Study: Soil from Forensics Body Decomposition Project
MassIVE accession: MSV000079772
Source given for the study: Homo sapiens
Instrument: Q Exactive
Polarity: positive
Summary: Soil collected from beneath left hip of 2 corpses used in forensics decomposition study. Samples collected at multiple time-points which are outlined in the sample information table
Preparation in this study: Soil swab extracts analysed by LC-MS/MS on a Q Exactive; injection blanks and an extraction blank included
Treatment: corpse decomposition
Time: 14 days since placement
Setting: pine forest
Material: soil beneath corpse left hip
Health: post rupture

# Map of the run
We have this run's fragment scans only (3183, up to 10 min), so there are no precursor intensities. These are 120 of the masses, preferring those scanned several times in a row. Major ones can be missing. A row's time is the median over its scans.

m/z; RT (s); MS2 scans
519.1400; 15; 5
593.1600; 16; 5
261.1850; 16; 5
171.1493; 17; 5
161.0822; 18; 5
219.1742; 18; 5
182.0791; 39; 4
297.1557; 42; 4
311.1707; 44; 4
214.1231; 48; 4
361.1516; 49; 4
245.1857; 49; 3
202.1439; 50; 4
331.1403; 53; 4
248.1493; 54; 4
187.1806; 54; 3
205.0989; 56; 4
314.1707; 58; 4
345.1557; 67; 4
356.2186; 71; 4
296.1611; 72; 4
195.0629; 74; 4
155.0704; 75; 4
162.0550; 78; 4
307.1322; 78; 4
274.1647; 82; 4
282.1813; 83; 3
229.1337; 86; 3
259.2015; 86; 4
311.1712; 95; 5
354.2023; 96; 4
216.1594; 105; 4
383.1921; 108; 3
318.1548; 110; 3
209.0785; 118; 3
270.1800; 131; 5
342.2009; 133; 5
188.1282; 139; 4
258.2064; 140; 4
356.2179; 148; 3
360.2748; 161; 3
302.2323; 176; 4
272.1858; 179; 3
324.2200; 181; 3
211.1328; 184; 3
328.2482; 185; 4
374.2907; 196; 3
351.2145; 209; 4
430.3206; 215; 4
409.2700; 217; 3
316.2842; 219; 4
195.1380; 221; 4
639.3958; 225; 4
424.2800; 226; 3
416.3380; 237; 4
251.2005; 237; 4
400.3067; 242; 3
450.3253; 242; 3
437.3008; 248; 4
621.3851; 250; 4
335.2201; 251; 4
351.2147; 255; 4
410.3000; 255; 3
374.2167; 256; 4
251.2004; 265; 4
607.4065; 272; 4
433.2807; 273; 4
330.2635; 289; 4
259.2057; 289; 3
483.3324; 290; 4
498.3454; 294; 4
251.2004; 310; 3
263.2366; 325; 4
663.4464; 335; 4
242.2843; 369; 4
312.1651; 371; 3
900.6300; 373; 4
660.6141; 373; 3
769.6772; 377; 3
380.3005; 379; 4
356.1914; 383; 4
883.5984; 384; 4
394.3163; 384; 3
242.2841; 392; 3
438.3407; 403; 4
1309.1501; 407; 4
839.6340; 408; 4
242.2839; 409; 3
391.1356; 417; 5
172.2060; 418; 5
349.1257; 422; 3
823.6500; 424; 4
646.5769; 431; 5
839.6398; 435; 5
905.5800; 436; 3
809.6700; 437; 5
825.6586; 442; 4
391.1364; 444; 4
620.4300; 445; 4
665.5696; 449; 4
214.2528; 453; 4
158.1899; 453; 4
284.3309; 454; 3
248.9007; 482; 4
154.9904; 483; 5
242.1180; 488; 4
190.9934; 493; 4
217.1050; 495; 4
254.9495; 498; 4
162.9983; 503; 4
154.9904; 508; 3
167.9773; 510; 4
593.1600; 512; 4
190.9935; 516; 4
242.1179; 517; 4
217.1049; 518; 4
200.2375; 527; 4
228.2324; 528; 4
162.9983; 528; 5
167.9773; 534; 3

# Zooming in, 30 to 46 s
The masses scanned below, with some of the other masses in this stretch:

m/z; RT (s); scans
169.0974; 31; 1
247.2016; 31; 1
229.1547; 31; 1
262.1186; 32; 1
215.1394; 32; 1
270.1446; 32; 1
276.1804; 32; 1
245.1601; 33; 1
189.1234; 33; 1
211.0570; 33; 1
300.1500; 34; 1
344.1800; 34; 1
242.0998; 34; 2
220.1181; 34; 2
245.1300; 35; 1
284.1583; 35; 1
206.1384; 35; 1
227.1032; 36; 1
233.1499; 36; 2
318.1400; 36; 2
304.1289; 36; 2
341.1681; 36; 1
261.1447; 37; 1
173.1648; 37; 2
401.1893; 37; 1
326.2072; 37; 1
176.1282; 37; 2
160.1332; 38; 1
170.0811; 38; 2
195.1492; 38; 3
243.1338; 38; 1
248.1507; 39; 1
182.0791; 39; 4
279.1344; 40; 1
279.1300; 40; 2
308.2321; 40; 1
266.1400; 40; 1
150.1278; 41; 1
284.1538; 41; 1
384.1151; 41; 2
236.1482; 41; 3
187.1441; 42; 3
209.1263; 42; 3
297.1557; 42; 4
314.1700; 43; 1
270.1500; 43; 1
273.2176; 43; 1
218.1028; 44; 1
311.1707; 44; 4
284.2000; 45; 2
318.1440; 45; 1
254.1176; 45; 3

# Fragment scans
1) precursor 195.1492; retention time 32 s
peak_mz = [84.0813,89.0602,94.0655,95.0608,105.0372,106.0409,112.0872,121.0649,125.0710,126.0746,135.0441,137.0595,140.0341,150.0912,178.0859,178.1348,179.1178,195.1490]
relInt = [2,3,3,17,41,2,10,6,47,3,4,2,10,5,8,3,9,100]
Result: Best ion formula, uncertain: C11H19N2O+. This ion alone may not settle the call. (p = 0.79).
Peaks:
- 195.1490 C11H19N2O+ (precursor)
- 179.1178 C10H15N2O+ (loss of CH4)
- 150.0912 C9H12NO+ (loss of C2H7N)
- 125.0710 C6H9N2O+ (loss of C5H10)
- 121.0649 C8H9O+ (loss of C3H10N2)
- 95.0608 C5H7N2+
- 94.0655 C6H8N+
- 84.0813 C5H10N+

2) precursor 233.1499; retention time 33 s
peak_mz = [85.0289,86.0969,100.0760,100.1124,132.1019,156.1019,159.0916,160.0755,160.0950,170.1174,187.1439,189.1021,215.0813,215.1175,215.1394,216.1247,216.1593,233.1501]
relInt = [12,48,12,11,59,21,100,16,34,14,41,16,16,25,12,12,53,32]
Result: Ion formula C10H21N2O4+; adduct and structure open.

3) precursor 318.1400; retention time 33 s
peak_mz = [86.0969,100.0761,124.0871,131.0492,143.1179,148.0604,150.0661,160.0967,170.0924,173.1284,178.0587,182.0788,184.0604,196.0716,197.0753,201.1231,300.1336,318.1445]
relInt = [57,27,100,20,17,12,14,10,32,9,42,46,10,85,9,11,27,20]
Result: Low-mass fragments fit 170.0924 C7H12N3O2+, 124.0871 C6H10N3+, 100.0761 C5H10NO+, 86.0969 C5H12N+. Possible markers: 86.0969 (leucine or isoleucine immonium).

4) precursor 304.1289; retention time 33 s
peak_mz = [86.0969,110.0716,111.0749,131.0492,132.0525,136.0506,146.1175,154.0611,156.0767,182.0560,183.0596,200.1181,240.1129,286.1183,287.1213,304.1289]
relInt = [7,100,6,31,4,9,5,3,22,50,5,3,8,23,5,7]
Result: Ion C15H18N3O4+, likely [M+H]+ of C15H17N3O4; structure open. (p = 0.98). Likely class: Carboxylic acids and derivatives.
Chance of each structure for C15H17N3O4 [M+H]+:
- O=C(CC(O)c1ccccc1)NC(Cc1cnc[nH]1)C(=O)O (in silico): 0.15
- something else: 0.85
Peaks:
- 304.1289 C15H18N3O4+ (precursor)
- 286.1183 C15H16N3O3+ (loss of H2O)
- 240.1129 C14H14N3O+ (loss of CH2O2 + H2O)
- 182.0560 C7H8N3O3+
- 156.0767 C6H10N3O2+
- 136.0506 C6H6N3O+
- 131.0492 C9H7O+
- 110.0716 C5H8N3+
- 86.0969 C5H12N+

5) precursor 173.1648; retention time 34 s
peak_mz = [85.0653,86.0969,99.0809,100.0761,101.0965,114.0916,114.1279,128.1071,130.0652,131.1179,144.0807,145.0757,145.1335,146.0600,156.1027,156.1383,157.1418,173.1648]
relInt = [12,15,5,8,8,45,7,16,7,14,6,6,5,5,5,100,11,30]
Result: Ion C9H21N2O+, likely [M+H]+ of C9H20N2O; structure open. (p = 0.94). Likely class: Carboximidic acids and derivatives.
Peaks:
- 173.1648 C9H21N2O+ (precursor)
- 156.1383 C9H18NO+ (loss of NH3)
- 145.1335 C7H17N2O+ (loss of C2H4)
- 131.1179 C6H15N2O+ (loss of C3H6)
- 128.1071 C7H14NO+ (loss of C2H7N)
- 114.1279 C7H16N+ (loss of C2H5NO)
- 114.0916 C6H12NO+ (loss of C3H9N)
- 101.0965 C6H13O+ (loss of C3H8N2)
- 100.0761 C5H10NO+ (loss of C4H11N)
- 99.0809 C6H11O+ (loss of C3H10N2)
- 86.0969 C5H12N+ (loss of C4H9NO)
- 85.0653 C5H9O+ (loss of C4H12N2)

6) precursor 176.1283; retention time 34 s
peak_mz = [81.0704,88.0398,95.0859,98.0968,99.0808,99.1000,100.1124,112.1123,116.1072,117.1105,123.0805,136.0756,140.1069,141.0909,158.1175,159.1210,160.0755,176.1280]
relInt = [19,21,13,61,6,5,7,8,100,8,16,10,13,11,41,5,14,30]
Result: Ion C8H18NO3+, likely [M+H]+ of C8H17NO3; structure open. (p = 0.97). Likely class: Carboxylic acids and derivatives.
Chance of each structure for C8H17NO3 [M+H]+:
- CCCCC(O)C(N)CC(=O)O (in silico): 0.05
- Statine, CC(C)CC(N)C(O)CC(=O)O: 0.05
- something else: 0.90
Peaks:
- 176.1280 C8H18NO3+ (precursor)
- 158.1175 C8H16NO2+ (loss of H2O)
- 141.0909 C8H13O2+ (loss of H2O + NH3)
- 140.1069 C8H14NO+ (loss of 2 H2O)
- 123.0805 C8H11O+ (loss of 2 H2O + NH3)
- 116.1072 C6H14NO+ (loss of C2H4O2)
- 112.1123 C7H14N+ (loss of CH2O2 + H2O)
- 100.1124 C6H14N+ (loss of C2H4O3)
- 99.0808 C6H11O+ (loss of C2H7NO2)
- 98.0968 C6H12N+ (loss of C2H6O3)
- 95.0859 C7H11+
- 88.0398 C3H6NO2+ (loss of C5H12O)
- 81.0704 C6H9+

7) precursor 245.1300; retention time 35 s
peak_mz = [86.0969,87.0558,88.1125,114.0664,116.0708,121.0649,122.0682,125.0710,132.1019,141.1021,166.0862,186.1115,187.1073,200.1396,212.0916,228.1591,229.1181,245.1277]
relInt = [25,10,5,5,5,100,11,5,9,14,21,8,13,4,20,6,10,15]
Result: Low-mass fragments fit 132.1019 C6H14NO2+, 121.0649 C8H9O+, 87.0558 C3H7N2O+, 86.0969 C5H12N+. Possible markers: 86.0969 (leucine or isoleucine immonium).

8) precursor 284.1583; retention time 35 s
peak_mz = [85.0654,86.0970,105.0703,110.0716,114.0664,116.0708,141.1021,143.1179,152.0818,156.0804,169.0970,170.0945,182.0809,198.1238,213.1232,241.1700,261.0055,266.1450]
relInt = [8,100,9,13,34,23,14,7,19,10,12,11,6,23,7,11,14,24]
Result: Tentative formulas, best first: C11H23N3NaO4+, score 0.12. Low-mass fragments fit 143.1179 C7H15N2O+, 116.0708 C5H10NO2+, 114.0664 C4H8N3O+, 86.0970 C5H12N+, 85.0654 C5H9O+. Possible markers: 86.0970 (leucine or isoleucine immonium).

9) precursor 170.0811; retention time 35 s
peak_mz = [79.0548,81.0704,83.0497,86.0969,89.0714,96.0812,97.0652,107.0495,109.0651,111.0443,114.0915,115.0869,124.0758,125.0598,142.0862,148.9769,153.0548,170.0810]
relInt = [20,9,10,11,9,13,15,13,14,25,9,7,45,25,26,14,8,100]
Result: Ion formula C8H12NO3+; adduct and structure open. (p = 0.97).
Peaks:
- 170.0810 C8H12NO3+ (precursor)
- 153.0548 C8H9O3+ (loss of NH3)
- 142.0862 C7H12NO2+ (loss of CO)
- 125.0598 C7H9O2+ (loss of CH3NO)
- 124.0758 C7H10NO+ (loss of CH2O2)
- 114.0915 C6H12NO+ (loss of C2O2)
- 111.0443 C6H7O2+ (loss of C2H5NO)
- 109.0651 C7H9O+ (loss of CH3NO2)
- 107.0495 C7H7O+ (loss of CH5NO2)
- 97.0652 C6H9O+ (loss of C2H3NO2)
- 96.0812 C6H10N+ (loss of C2H2O3)
- 86.0969 C5H12N+ (loss of C3O3)
- 83.0497 C5H7O+ (loss of C3H5NO2)
- 81.0704 C6H9+ (loss of C2H3NO3)
- 79.0548 C6H7+ (loss of C2H5NO3)

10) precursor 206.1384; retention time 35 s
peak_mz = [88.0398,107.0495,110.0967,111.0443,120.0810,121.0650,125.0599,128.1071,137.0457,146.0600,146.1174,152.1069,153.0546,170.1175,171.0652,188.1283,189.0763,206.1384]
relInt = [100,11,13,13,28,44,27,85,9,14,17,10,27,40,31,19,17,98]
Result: Ion formula C9H20NO4+; adduct and structure open. (p = 1.00).
Peaks:
- 206.1384 C9H20NO4+ (precursor)
- 188.1283 C9H18NO3+ (loss of H2O)
- 170.1175 C9H16NO2+ (loss of 2 H2O)
- 152.1069 C9H14NO+ (loss of 3 H2O)
- 146.1174 C7H16NO2+ (loss of C2H4O2)
- 128.1071 C7H14NO+ (loss of C2H6O3)
- 125.0599 C7H9O2+
- 121.0650 C8H9O+
- 120.0810 C8H10N+
- 111.0443 C6H7O2+
- 110.0967 C7H12N+
- 107.0495 C7H7O+
- 88.0398 C3H6NO2+

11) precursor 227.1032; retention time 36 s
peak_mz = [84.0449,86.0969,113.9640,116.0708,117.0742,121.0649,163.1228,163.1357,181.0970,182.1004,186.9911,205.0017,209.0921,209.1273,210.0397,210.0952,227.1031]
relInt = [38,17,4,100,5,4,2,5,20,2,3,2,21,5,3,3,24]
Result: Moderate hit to PyroGlu-Pro, O=C1CCC(C(=O)N2CCCC2C(=O)O)N1; C10H14N2O4 as [M+H]+. The formula is firmer than the structure. Compound class: Organic acids and derivatives > Carboxylic acids and derivatives.
Peaks:
- 227.1031 C10H15N2O4+ (precursor)
- 209.0921 C10H13N2O3+ (loss of H2O)
- 181.0970 C9H13N2O2+ (loss of CH2O2)
- 116.0708 C5H10NO2+
- 86.0969 C5H12N+
- 84.0449 C4H6NO+

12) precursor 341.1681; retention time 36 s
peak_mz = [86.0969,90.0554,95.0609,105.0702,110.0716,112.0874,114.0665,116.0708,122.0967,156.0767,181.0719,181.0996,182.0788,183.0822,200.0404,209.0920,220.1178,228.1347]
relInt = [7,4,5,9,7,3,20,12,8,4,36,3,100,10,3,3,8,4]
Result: Low-mass fragments fit 122.0967 C8H12N+, 116.0708 C5H10NO2+, 114.0665 C4H8N3O+, 110.0716 C5H8N3+, 105.0702 C8H9+, 86.0969 C5H12N+.

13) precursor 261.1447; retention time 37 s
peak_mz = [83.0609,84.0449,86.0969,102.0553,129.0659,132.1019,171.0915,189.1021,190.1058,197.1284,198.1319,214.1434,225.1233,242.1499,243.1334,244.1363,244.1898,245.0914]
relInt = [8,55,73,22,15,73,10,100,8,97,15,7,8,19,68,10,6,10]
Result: Ion C11H21N2O5+, likely [M+H]+ of C11H20N2O5; structure open. (p = 0.94). Likely class: Carboxylic acids and derivatives.
Chance of each structure for C11H20N2O5 [M+H]+:
- glutamylisoleucine, CCC(C)C(NC(=O)C(N)CCC(=O)O)C(=O)O: 0.43
- Glu-Leu, CC(C)CC(NC(=O)C(N)CCC(=O)O)C(=O)O: 0.03
- gamma-Glu-Ile, CCC(C)C(NC(=O)CCC(N)C(=O)O)C(=O)O: 0.03
- something else: 0.51
Peaks:
- 243.1334 C11H19N2O4+ (loss of H2O)
- 225.1233 C11H17N2O3+ (loss of 2 H2O)
- 197.1284 C10H17N2O2+ (loss of CH2O2 + H2O)
- 189.1021 C11H13N2O+
- 171.0915 C11H11N2+
- 132.1019 C6H14NO2+
- 129.0659 C5H9N2O2+
- 102.0553 C4H8NO2+
- 86.0969 C5H12N+
- 84.0449 C4H6NO+
- 83.0609 C4H7N2+

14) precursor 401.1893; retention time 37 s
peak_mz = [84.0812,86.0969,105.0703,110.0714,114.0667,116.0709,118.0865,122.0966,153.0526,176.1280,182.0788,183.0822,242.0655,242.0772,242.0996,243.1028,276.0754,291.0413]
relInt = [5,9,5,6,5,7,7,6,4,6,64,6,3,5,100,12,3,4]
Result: Low-mass fragments fit 122.0966 C8H12N+, 118.0865 C5H12NO2+, 116.0709 C5H10NO2+, 114.0667 C4H8N3O+, 110.0714 C5H8N3+, 105.0703 C8H9+, 86.0969 C5H12N+.

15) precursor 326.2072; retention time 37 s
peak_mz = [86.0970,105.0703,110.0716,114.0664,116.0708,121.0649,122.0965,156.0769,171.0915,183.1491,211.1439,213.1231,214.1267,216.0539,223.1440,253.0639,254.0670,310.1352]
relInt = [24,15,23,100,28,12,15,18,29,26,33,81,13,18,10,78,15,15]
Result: Best ion formula, uncertain: C16H28N3O4+. (p = 0.61).
Chance of each structure for C16H27N3O4 [M+H]+:
- Ile-Pro-Pro, CCC(C)C(N)C(=O)N1CCCC1C(=O)N1CCCC1C(=O)O: 0.31
- Leu-Pro-Pro, CC(C)CC(N)C(=O)N1CCCC1C(=O)N1CCCC1C(=O)O: 0.19
- something else: 0.50
Peaks:
- 223.1440 C12H19N2O2+
- 213.1231 C10H17N2O3+
- 211.1439 C11H19N2O2+
- 183.1491 C10H19N2O+
- 171.0915 C11H11N2+
- 156.0769 C6H10N3O2+
- 122.0965 C8H12N+
- 121.0649 C8H9O+
- 114.0664 C4H8N3O+
- 110.0716 C5H8N3+
- 105.0703 C8H9+
- 86.0970 C5H12N+

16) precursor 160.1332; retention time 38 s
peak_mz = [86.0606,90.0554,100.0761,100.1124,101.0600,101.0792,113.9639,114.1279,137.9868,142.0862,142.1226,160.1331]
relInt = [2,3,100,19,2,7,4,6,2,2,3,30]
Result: Ion formula C8H18NO2+; adduct and structure open. (p = 0.99).
Peaks:
- 160.1331 C8H18NO2+ (precursor)
- 114.1279 C7H16N+ (loss of CH2O2)
- 100.1124 C6H14N+ (loss of C2H4O2)
- 100.0761 C5H10NO+ (loss of C3H8O)

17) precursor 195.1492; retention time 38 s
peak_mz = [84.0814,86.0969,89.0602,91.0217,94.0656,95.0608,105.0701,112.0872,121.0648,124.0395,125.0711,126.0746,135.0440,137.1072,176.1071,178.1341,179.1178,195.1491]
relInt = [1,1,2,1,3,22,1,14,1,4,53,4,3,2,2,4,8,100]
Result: Best ion formula, uncertain: C11H19N2O+. This ion alone may not settle the call. (p = 0.55).
Peaks:
- 195.1491 C11H19N2O+ (precursor)
- 179.1178 C10H15N2O+ (loss of CH4)
- 125.0711 C6H9N2O+ (loss of C5H10)
- 95.0608 C5H7N2+
- 94.0656 C6H8N+

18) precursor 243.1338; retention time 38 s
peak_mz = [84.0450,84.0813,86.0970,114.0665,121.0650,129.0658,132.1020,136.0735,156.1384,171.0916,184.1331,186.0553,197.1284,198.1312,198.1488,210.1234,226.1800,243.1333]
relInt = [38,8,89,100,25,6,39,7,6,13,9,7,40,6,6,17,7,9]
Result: Comes out with scan 13, and together they fit one molecule, C11H20N2O5, as [M+H]+ there and [M+H-H2O]+ here. The ion is then C11H19N2O4+.
Chance of each structure for C11H18N2O4 [M+H]+:
- Pyroglutamylleucine, CC(C)CC(NC(=O)C1CCC(=O)N1)C(=O)O: 0.14
- PyroglutamylIsoleucine, CCC(C)C(NC(=O)C1CCC(=O)N1)C(=O)O: 0.09
- 2-[(5-oxopyrrolidine-2-carbonyl)amino]hexanoic acid, CCCCC(NC(=O)C1CCC(=O)N1)C(=O)O: 0.03
- something else: 0.74
Peaks:
- 243.1333 C11H19N2O4+ (precursor)
- 197.1284 C10H17N2O2+ (loss of CH2O2)
- 184.1331 C10H18NO2+ (loss of CHNO2)
- 171.0916 C11H11N2+
- 156.1384 C9H18NO+ (loss of C2HNO3)
- 132.1020 C6H14NO2+
- 129.0658 C5H9N2O2+
- 121.0650 C8H9O+
- 86.0970 C5H12N+
- 84.0813 C5H10N+
- 84.0450 C4H6NO+

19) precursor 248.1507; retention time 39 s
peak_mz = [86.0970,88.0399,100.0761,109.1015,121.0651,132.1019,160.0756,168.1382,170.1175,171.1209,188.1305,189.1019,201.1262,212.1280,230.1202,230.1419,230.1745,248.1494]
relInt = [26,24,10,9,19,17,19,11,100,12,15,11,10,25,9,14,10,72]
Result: Ion C11H22NO5+, likely [M+H]+ of C11H21NO5; structure open. (p = 0.73).
Peaks:
- 248.1494 C11H22NO5+ (precursor)
- 212.1280 C11H18NO3+ (loss of 2 H2O)
- 170.1175 C9H16NO2+ (loss of C2H6O3)
- 168.1382 C10H18NO+ (loss of CH4O4)
- 160.0756 C10H10NO+
- 132.1019 C6H14NO2+
- 121.0651 C8H9O+
- 109.1015 C8H13+
- 100.0761 C5H10NO+
- 88.0399 C3H6NO2+
- 86.0970 C5H12N+

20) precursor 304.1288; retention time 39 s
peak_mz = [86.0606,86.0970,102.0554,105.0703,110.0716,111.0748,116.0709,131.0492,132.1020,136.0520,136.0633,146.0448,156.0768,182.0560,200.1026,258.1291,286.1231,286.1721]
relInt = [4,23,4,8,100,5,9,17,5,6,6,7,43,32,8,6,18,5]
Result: Ion C15H18N3O4+, likely [M+H]+ of C15H17N3O4; structure open. (p = 0.96). Likely class: Carboxylic acids and derivatives.
Chance of each structure for C15H17N3O4 [M+H]+:
- O=C(CC(O)c1ccccc1)NC(Cc1cnc[nH]1)C(=O)O (in silico): 0.15
- something else: 0.85
Peaks:
- 200.1026 C8H14N3O3+
- 182.0560 C7H8N3O3+
- 156.0768 C6H10N3O2+
- 146.0448 C5H8NO4+
- 131.0492 C9H7O+
- 116.0709 C5H10NO2+
- 110.0716 C5H8N3+
- 105.0703 C8H9+
- 102.0554 C4H8NO2+
- 86.0970 C5H12N+
- 86.0606 C4H8NO+

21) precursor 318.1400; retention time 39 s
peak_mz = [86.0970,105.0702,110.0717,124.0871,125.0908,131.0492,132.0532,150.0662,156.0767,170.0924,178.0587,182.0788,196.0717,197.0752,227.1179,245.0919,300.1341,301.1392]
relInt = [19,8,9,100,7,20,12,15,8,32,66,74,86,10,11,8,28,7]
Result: Low-mass fragments fit 170.0924 C7H12N3O2+, 156.0767 C6H10N3O2+, 124.0871 C6H10N3+, 110.0717 C5H8N3+, 105.0702 C8H9+, 86.0970 C5H12N+. Possible markers: 86.0970 (leucine or isoleucine immonium).

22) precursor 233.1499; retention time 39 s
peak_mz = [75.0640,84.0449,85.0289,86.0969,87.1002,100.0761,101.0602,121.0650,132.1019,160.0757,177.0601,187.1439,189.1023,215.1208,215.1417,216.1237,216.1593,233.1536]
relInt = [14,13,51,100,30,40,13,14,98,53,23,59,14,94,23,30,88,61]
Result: Precursor loses CH2O2 to 187.1439. Low-mass fragments fit 132.1019 C6H14NO2+, 101.0602 C5H9O2+, 100.0761 C5H10NO+, 86.0969 C5H12N+, 85.0289 C4H5O2+, 84.0449 C4H6NO+. Possible markers: 86.0969 (leucine or isoleucine immonium).

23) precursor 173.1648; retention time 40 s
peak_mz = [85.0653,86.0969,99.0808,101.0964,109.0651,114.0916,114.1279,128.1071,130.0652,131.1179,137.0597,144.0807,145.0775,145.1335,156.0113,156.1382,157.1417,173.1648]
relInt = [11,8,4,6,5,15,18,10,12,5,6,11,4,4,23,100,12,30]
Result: Ion C9H21N2O+, likely [M+H]+ of C9H20N2O; structure open. (p = 0.96). Likely class: Carboximidic acids and derivatives.
Peaks:
- 173.1648 C9H21N2O+ (precursor)
- 156.1382 C9H18NO+ (loss of NH3)
- 131.1179 C6H15N2O+ (loss of C3H6)
- 128.1071 C7H14NO+ (loss of C2H7N)
- 114.1279 C7H16N+ (loss of C2H5NO)
- 114.0916 C6H12NO+ (loss of C3H9N)
- 101.0964 C6H13O+ (loss of C3H8N2)
- 86.0969 C5H12N+ (loss of C4H9NO)
- 85.0653 C5H9O+ (loss of C4H12N2)

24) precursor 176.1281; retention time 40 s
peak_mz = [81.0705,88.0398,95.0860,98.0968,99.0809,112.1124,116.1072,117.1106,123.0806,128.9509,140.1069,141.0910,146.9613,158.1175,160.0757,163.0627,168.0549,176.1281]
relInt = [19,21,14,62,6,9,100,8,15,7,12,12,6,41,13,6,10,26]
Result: Ion C8H18NO3+, likely [M+H]+ of C8H17NO3; structure open. (p = 0.96). Likely class: Carboxylic acids and derivatives.
Chance of each structure for C8H17NO3 [M+H]+:
- CCCCC(O)C(N)CC(=O)O (in silico): 0.05
- Statine, CC(C)CC(N)C(O)CC(=O)O: 0.05
- something else: 0.90
Peaks:
- 176.1281 C8H18NO3+ (precursor)
- 158.1175 C8H16NO2+ (loss of H2O)
- 141.0910 C8H13O2+ (loss of H2O + NH3)
- 140.1069 C8H14NO+ (loss of 2 H2O)
- 123.0806 C8H11O+ (loss of 2 H2O + NH3)
- 116.1072 C6H14NO+ (loss of C2H4O2)
- 112.1124 C7H14N+ (loss of CH2O2 + H2O)
- 99.0809 C6H11O+ (loss of C2H7NO2)
- 98.0968 C6H12N+ (loss of C2H6O3)
- 95.0860 C7H11+
- 88.0398 C3H6NO2+ (loss of C5H12O)
- 81.0705 C6H9+

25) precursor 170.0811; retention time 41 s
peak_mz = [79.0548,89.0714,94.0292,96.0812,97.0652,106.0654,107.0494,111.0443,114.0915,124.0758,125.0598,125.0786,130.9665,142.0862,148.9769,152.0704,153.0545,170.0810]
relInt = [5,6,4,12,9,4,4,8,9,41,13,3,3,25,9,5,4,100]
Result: Ion formula C8H12NO3+; adduct and structure open. (p = 0.93).
Peaks:
- 170.0810 C8H12NO3+ (precursor)
- 153.0545 C8H9O3+ (loss of NH3)
- 152.0704 C8H10NO2+ (loss of H2O)
- 142.0862 C7H12NO2+ (loss of CO)
- 125.0598 C7H9O2+ (loss of CH3NO)
- 124.0758 C7H10NO+ (loss of CH2O2)
- 114.0915 C6H12NO+ (loss of C2O2)
- 111.0443 C6H7O2+ (loss of C2H5NO)
- 107.0494 C7H7O+ (loss of CH5NO2)
- 106.0654 C7H8N+ (loss of CH2O2 + H2O)
- 97.0652 C6H9O+ (loss of C2H3NO2)
- 96.0812 C6H10N+ (loss of C2H2O3)
- 94.0292 C5H4NO+ (loss of C3H8O2)
- 79.0548 C6H7+ (loss of C2H5NO3)

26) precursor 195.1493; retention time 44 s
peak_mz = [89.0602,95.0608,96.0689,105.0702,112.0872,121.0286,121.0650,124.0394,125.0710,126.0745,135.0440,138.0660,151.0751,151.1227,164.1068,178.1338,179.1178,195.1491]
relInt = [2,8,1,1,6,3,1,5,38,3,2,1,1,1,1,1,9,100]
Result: Best ion formula, uncertain: C11H19N2O+. This ion alone may not settle the call. (p = 0.58).
Peaks:
- 195.1491 C11H19N2O+ (precursor)
- 179.1178 C10H15N2O+ (loss of CH4)
- 125.0710 C6H9N2O+ (loss of C5H10)
- 95.0608 C5H7N2+

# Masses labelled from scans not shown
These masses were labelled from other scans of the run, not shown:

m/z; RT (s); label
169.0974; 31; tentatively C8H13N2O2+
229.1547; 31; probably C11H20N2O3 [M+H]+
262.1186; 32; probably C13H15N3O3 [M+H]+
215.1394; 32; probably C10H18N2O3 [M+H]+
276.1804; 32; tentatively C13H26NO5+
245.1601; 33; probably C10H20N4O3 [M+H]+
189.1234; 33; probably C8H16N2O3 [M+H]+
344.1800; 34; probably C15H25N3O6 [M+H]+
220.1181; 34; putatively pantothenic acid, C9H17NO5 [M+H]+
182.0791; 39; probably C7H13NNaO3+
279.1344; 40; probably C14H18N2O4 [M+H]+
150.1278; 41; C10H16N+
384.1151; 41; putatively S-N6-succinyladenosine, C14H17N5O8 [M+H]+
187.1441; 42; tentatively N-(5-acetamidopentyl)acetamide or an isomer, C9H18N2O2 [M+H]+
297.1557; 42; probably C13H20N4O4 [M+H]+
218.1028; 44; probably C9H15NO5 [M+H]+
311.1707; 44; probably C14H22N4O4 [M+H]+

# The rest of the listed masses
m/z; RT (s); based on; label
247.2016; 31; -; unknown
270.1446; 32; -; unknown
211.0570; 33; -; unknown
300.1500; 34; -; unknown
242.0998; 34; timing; probably [M+Na]+ of the molecule that gives 220.1181 (putatively pantothenic acid)
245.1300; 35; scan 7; unknown
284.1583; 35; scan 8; unknown
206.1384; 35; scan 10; C9H20NO4+
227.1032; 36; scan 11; tentatively PyroGlu-Pro or an isomer, C10H14N2O4 [M+H]+
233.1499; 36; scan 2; probably C10H21N2O4+
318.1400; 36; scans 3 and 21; unknown
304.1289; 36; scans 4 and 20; probably C15H17N3O4 [M+H]+
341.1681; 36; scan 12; unknown
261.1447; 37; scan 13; probably C11H20N2O5 [M+H]+
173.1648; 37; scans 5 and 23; probably C9H20N2O [M+H]+
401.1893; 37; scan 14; unknown
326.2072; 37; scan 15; tentatively C16H28N3O4+
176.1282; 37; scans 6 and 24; probably C8H17NO3 [M+H]+
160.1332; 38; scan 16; C8H18NO2+
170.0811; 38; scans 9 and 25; C8H12NO3+
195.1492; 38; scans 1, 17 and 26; tentatively C11H19N2O+
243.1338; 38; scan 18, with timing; probably [M+H-H2O]+ of the molecule that gives 261.1447 (C11H20N2O5)
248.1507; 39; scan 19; probably C11H21NO5 [M+H]+
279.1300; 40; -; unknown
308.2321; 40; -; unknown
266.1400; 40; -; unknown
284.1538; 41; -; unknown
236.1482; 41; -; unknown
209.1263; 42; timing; probably [M+Na]+ of the molecule that gives 187.1441 (tentatively N-(5-acetamidopentyl)acetamide or an isomer)
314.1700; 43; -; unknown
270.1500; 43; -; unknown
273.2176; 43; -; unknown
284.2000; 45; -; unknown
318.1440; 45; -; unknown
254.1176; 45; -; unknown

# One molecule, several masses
- At 34 s, 2 masses probably come from one molecule, putatively pantothenic acid (C9H17NO5): 220.1181 [M+H]+ and 242.0998 [M+Na]+.
- At 37 s, 2 masses probably come from one molecule, C11H20N2O5: 261.1447 [M+H]+ and 243.1338 [M+H-H2O]+.
- At 42 s, 2 masses probably come from one molecule, tentatively N-(5-acetamidopentyl)acetamide or an isomer (C9H18N2O2): 187.1441 [M+H]+ and 209.1263 [M+Na]+.